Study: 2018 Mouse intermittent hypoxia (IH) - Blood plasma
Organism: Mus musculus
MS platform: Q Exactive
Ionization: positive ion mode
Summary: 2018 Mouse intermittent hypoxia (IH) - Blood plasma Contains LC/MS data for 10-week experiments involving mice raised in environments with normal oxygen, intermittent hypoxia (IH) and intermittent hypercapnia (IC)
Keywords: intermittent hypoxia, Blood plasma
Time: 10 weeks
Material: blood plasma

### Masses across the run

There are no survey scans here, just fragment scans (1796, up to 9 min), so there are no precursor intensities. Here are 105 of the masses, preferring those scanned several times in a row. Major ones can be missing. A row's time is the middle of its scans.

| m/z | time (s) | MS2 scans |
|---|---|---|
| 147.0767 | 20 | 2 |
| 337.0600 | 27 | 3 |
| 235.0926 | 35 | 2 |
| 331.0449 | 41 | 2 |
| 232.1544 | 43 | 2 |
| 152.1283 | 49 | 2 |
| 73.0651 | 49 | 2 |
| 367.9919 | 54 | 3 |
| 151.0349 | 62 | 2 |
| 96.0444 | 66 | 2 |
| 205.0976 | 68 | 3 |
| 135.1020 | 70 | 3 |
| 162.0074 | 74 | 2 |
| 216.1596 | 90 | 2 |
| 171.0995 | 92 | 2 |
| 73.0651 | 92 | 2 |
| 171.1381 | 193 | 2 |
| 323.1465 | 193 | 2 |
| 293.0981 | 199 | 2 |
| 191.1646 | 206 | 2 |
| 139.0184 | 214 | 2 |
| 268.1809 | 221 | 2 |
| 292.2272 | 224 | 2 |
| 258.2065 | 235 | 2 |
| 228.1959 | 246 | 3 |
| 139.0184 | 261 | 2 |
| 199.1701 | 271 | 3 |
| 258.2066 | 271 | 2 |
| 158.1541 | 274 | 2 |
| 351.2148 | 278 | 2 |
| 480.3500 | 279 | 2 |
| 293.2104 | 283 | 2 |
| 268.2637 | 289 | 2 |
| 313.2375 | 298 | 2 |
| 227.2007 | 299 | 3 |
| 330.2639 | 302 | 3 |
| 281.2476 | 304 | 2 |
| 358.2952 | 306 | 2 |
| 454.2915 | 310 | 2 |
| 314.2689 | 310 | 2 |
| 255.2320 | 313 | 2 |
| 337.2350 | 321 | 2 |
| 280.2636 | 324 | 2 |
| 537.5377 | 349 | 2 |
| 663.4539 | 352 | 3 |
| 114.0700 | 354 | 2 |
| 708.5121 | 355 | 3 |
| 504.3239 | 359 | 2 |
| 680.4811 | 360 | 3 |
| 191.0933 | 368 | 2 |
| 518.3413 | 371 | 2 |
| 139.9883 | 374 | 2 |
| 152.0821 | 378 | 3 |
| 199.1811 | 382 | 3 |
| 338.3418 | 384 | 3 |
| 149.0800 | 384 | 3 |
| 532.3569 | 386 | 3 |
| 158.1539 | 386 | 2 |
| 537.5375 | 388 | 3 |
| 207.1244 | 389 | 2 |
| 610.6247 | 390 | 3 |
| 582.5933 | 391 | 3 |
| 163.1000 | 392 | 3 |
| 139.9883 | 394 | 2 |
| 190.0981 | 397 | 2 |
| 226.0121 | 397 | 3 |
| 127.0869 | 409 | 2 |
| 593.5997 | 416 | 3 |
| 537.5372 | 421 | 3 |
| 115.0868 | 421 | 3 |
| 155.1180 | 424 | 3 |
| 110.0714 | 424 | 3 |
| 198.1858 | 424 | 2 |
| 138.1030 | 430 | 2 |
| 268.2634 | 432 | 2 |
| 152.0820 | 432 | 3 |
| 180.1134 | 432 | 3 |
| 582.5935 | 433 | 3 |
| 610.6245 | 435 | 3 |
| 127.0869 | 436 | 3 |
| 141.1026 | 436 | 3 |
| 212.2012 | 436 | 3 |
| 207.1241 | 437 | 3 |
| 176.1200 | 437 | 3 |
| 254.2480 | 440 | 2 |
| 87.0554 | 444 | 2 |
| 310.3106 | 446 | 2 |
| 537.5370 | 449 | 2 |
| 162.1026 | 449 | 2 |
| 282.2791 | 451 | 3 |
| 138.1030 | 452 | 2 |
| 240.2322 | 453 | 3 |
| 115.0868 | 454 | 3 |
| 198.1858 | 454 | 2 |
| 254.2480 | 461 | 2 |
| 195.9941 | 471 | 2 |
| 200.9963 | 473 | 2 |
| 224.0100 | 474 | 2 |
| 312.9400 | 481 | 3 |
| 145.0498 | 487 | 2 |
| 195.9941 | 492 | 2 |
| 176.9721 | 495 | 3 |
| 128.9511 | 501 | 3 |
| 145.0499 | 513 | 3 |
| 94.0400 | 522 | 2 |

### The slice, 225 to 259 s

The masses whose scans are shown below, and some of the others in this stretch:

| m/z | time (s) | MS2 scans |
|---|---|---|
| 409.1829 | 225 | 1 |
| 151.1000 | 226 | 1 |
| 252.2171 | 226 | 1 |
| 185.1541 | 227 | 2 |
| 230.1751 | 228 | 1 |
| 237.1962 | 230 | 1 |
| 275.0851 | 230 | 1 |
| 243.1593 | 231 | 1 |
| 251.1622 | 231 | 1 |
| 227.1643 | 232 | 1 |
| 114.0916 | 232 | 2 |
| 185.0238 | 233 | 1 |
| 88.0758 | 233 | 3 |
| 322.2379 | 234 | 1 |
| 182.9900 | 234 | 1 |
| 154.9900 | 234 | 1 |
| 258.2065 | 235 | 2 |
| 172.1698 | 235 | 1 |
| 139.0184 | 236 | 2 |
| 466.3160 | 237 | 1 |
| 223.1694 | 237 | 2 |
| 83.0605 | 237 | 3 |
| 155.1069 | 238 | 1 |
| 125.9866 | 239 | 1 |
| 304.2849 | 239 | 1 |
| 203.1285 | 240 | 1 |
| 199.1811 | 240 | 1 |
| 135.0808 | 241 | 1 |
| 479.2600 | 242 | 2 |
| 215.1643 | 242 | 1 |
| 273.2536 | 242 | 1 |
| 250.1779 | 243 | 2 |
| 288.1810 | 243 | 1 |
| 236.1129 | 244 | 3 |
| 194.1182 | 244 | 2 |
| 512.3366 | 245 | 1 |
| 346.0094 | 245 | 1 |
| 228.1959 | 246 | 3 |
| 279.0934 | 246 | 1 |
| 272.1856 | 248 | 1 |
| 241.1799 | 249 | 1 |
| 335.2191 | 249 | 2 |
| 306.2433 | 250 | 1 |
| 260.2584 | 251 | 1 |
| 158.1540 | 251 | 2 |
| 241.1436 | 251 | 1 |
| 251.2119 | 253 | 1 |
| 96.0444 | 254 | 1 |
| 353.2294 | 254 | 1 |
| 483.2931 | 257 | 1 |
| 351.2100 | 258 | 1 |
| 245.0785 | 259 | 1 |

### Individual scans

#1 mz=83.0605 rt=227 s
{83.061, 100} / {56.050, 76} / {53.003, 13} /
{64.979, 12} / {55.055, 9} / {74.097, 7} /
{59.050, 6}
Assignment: Likely formula C4H6N2 ([M+H]+, ion C4H7N2+). Confidence 0.89.
Chance of each structure for C4H6N2 [M+H]+:
0.42 Fomepizole, Cc1cn[nH]c1
0.08 4-methylimidazole, Cc1cnc[nH]1
0.50 other
Fragment ions:
83.061 precursor
56.050 C3H6N+ loss of HCN

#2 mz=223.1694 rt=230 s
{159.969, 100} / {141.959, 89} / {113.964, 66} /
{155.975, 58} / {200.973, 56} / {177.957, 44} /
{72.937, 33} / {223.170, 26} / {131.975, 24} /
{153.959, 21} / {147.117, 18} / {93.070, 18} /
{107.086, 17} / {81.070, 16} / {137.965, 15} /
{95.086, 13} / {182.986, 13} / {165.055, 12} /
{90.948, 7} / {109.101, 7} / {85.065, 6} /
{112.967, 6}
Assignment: The ion is C14H23O2+. Another ion of the same compound would help confirm this. Some main peaks are unassigned, so the spectrum may be mixed.

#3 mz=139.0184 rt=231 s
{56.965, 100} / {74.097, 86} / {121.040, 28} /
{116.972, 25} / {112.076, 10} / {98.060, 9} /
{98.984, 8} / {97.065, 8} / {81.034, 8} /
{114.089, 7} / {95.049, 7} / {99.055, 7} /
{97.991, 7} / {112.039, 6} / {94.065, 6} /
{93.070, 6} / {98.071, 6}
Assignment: Unknown.

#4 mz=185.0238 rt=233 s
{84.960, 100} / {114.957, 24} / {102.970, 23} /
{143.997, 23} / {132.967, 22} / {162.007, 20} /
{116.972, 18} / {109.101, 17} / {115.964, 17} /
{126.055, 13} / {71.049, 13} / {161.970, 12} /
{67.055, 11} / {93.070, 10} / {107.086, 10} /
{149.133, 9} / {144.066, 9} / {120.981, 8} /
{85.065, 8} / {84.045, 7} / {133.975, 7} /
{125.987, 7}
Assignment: Reads as inorganic or metal-containing ion. Confidence 0.80.

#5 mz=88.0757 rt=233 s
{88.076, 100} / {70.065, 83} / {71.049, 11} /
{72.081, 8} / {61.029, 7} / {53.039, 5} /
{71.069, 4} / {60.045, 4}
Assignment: Likely formula C4H9NO ([M+H]+, ion C4H10NO+). Confidence 0.78.
Chance of each structure for C4H9NO [M+H]+:
0.23 2-(1-Aziridinyl)ethanol, OCCN1CC1
0.05 butanal oxime, CCCC=NO
0.72 other
Fragment ions:
88.076 precursor
71.049 C4H7O+ loss of NH3
70.065 C4H8N+ loss of H2O
60.045 C2H6NO+ loss of C2H4
53.039 C4H5+ loss of H2O + NH3

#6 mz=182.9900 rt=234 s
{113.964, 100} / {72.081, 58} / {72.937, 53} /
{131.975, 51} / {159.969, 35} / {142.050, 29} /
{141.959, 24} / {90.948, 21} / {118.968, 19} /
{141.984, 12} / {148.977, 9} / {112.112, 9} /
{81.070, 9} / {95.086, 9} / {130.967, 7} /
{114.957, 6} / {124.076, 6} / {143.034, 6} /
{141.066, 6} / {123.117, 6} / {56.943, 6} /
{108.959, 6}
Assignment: Reads as inorganic or metal-containing ion. Confidence 0.80.

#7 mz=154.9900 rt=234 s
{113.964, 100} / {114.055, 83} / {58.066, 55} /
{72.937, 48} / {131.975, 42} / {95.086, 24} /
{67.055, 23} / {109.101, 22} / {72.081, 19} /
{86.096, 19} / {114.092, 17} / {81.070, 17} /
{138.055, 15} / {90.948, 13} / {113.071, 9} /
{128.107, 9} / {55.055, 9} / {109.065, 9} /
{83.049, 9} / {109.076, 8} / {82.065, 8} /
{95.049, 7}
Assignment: Probably not a sample metabolite as such: iron adduct ion, FeC4H7N2O+. Confidence 0.88.

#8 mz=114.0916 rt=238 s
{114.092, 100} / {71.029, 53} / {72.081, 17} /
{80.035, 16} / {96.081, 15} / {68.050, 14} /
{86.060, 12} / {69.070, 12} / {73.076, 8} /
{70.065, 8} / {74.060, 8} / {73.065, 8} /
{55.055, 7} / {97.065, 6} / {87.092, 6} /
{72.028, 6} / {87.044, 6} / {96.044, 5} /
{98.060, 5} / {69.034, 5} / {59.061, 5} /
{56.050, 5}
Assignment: Likely formula C6H11NO ([M+H]+, ion C6H12NO+). Confidence 0.74.
Fragment ions:
114.092 precursor
98.060 C5H8NO+ loss of CH4
97.065 C6H9O+ loss of NH3
96.081 C6H10N+ loss of H2O
86.060 C4H8NO+ loss of C2H4
74.060 C3H8NO+ loss of C3H4
73.065 C4H9O+ loss of C2H3N
72.081 C4H10N+ loss of C2H2O
70.065 C4H8N+ loss of C2H4O
69.070 C5H9+ loss of CH3NO
69.034 C4H5O+ loss of C2H7N
68.050 C4H6N+ loss of C2H6O
56.050 C3H6N+ loss of C3H6O
55.055 C4H7+ loss of C2H5NO

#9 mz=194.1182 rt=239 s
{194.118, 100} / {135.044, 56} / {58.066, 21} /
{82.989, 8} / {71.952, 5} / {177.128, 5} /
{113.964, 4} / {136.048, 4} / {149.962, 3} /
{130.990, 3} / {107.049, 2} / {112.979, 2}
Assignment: Likely formula C11H15NO2 ([M+H]+, ion C11H16NO2+). This scan alone may not settle the call. Confidence 0.75.
Chance of each structure for C11H15NO2 [M+H]+:
0.04 Butyl 4-aminobenzoate, CCCCOC(=O)c1ccc(N)cc1
0.03 CNC(C)Cc1cccc(C(=O)O)c1 (in silico)
0.03 4-[2-(methylamino)propyl]benzoic acid, CNC(C)Cc1ccc(C(=O)O)cc1
0.90 other
Fragment ions:
194.118 precursor
135.044 C8H7O2+ loss of C3H9N
107.049 C7H7O+ loss of C4H9NO
58.066 C3H8N+

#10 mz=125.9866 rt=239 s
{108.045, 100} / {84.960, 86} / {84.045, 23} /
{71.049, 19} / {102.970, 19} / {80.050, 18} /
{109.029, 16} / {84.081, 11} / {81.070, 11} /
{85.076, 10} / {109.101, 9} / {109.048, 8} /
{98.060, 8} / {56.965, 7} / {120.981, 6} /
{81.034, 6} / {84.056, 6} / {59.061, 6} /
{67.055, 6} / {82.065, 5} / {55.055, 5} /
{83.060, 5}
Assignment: Probably not a sample metabolite as such: calcium adduct ion, CaC3H4NO2+. This scan alone may not settle the call. Confidence 0.77.

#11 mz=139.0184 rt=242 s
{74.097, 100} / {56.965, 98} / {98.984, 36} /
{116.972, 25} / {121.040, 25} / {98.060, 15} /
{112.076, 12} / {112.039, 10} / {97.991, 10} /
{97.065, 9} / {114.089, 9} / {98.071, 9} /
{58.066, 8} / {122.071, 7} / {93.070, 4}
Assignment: Not annotated.

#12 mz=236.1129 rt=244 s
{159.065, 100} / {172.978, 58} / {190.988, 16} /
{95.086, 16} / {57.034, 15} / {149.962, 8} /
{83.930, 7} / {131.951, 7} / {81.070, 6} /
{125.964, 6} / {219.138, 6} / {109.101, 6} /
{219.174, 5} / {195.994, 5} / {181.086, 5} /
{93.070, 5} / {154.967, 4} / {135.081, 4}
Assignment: Likely triacetin, CC(=O)OCC(COC(C)=O)OC(C)=O (C9H14O6, [M+NH4]+). Confidence 0.80.
Chance of each structure for C9H14O6 [M+NH4]+:
0.80 triacetin, CC(=O)OCC(COC(C)=O)OC(C)=O
0.04 1,1-diacetyloxypropan-2-yl acetate, CC(=O)OC(C)C(OC(C)=O)OC(C)=O
0.16 other
Fragment ions:
159.065 C7H11O4+ loss of C2H7NO2
109.101 C8H13+
95.086 C7H11+
93.070 C7H9+
81.070 C6H9+
57.034 C3H5O+

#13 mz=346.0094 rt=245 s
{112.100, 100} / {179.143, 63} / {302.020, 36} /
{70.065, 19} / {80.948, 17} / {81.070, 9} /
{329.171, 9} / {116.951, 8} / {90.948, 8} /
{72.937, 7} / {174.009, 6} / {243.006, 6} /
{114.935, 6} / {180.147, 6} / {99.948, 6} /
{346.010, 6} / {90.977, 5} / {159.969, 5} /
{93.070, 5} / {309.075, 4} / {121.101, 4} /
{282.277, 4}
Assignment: Probably not a sample metabolite as such: iron adduct ion, FeC10H14N2O8+. This scan alone may not settle the call. Confidence 0.69.

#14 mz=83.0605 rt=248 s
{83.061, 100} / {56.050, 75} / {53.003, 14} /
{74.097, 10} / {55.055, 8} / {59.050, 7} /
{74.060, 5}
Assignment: Likely formula C4H6N2 ([M+H]+, ion C4H7N2+). Confidence 0.89.
Chance of each structure for C4H6N2 [M+H]+:
0.42 Fomepizole, Cc1cn[nH]c1
0.08 4-methylimidazole, Cc1cnc[nH]1
0.50 other
Fragment ions:
83.061 precursor
56.050 C3H6N+ loss of HCN

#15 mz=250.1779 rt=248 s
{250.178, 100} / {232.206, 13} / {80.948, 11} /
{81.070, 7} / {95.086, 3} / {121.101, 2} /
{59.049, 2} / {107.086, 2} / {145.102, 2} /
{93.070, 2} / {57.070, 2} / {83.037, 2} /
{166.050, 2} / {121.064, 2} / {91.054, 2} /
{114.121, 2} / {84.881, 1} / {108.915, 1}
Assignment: The ion is C13H25NNaO2+. Another ion of the same compound would help confirm this.

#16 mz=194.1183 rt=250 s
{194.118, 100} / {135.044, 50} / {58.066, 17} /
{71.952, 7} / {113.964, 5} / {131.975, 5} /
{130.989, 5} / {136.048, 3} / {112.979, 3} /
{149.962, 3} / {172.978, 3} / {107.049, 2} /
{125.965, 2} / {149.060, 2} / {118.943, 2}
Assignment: Likely formula C11H16NO2 ([M]+, ion C11H16NO2+). Confidence 0.77.
Chance of each structure for C11H16NO2 [M]+:
0.48 (4-carboxyphenyl)methyl-trimethylazanium, C[N+](C)(C)Cc1ccc(C(=O)O)cc1
0.03 (3-carboxyphenyl)methyl-trimethylazanium, C[N+](C)(C)Cc1cccc(C(=O)O)c1
0.49 other
Fragment ions:
194.118 precursor
149.060 C9H9O2+ loss of C2H7N
135.044 C8H7O2+ loss of C3H9N
107.049 C7H7O+ loss of C4H9NO
58.066 C3H8N+

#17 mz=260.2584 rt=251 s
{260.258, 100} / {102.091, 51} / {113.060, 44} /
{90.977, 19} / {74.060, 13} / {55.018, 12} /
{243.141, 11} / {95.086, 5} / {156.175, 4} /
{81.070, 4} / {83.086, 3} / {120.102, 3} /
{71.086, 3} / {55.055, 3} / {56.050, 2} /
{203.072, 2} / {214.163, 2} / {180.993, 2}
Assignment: Best ion formula, uncertain: C15H34NO2+. Confidence 0.86.
Fragment ions:
260.258 precursor
156.175 C10H22N+
120.102 C5H14NO2+
102.091 C5H12NO+
95.086 C7H11+
83.086 C6H11+
81.070 C6H9+
74.060 C3H8NO+
71.086 C5H11+
56.050 C3H6N+
55.055 C4H7+
55.018 C3H3O+

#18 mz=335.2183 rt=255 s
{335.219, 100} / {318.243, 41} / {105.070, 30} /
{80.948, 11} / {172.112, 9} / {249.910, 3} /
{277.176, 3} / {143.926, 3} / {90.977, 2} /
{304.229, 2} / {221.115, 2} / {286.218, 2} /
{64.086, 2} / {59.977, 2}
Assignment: By mass alone: 105.070 C8H9+.

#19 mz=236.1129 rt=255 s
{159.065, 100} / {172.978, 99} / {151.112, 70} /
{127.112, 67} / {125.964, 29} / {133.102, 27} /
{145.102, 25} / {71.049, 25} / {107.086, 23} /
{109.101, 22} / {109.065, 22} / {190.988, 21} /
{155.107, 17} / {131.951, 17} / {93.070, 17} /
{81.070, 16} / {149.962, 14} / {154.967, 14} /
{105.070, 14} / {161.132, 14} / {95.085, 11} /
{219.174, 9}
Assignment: Best ion formula, uncertain: C9H18NO6+.

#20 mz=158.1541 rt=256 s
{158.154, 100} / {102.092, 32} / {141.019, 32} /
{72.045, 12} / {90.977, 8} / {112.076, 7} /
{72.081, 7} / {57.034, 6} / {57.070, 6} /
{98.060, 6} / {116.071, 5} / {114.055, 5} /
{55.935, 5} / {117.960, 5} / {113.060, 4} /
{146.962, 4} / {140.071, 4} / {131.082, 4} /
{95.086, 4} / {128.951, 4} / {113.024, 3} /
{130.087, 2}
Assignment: Likely formula C9H19NO ([M+H]+, ion C9H20NO+).

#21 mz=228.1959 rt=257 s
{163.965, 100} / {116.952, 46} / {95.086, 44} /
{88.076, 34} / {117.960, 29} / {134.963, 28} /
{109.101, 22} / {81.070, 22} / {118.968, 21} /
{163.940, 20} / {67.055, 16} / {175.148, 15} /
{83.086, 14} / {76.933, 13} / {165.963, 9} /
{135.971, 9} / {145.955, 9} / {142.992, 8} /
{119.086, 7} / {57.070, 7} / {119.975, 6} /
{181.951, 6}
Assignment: Best ion formula, uncertain: C13H26NO2+. Some main peaks are unassigned, so the spectrum may be mixed.

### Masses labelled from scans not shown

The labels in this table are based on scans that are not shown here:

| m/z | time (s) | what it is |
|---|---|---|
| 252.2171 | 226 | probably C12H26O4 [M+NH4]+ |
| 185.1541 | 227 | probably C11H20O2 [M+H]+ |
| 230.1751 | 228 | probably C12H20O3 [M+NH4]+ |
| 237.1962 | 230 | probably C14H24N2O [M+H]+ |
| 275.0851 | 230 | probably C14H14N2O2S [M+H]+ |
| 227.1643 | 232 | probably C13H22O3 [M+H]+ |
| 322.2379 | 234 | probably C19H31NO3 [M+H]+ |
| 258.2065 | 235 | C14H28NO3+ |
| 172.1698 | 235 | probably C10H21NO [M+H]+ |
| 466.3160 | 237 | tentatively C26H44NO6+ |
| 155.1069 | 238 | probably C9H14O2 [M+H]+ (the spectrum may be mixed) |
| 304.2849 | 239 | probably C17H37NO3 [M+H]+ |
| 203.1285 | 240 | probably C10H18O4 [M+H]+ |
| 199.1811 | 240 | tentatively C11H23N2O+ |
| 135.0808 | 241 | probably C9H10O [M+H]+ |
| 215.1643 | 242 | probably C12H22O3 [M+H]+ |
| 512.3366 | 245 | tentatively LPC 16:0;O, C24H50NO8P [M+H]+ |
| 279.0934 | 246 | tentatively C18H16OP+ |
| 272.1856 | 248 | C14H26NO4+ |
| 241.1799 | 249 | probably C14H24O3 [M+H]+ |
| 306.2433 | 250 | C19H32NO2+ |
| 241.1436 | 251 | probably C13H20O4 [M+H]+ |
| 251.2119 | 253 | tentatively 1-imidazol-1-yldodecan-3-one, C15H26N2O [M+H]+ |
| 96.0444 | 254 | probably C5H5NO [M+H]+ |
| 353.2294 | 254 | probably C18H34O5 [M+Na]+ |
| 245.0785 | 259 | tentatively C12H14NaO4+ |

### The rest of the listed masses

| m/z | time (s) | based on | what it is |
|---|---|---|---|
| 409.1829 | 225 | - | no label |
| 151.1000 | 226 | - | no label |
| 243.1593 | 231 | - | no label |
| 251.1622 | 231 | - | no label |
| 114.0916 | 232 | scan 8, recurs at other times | probably C6H11NO [M+H]+ (perhaps background, or a peak's tail) |
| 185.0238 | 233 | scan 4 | probably an inorganic or metal-containing ion |
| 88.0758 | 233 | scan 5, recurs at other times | probably C4H9NO [M+H]+ (perhaps background, or a peak's tail) |
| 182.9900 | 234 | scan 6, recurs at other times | probably an inorganic or metal-containing ion (perhaps background, or a peak's tail) |
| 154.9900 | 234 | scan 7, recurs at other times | probably an iron adduct ion (perhaps background, or a peak's tail) |
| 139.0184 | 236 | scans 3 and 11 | no label |
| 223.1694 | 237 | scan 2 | probably C14H23O2+ (the spectrum may be mixed) |
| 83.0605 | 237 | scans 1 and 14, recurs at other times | probably C4H6N2 [M+H]+ (perhaps background, or a peak's tail) |
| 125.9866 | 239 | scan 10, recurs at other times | probably a calcium adduct ion (perhaps background, or a peak's tail) |
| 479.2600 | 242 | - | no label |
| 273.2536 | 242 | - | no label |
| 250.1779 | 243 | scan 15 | probably C13H25NNaO2+ |
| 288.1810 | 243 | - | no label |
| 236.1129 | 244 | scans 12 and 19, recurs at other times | likely triacetin, C9H14O6 [M+NH4]+ (perhaps background, or a peak's tail) |
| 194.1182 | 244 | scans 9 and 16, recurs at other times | probably C11H15NO2 [M+H]+ (perhaps background, or a peak's tail) |
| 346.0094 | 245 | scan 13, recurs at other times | probably an iron adduct ion (perhaps background, or a peak's tail) |
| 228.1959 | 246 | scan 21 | tentatively C13H26NO2+ (the spectrum may be mixed) |
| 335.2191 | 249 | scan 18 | no label |
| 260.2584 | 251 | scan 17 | tentatively C15H34NO2+ |
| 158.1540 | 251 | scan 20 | probably C9H19NO [M+H]+ |
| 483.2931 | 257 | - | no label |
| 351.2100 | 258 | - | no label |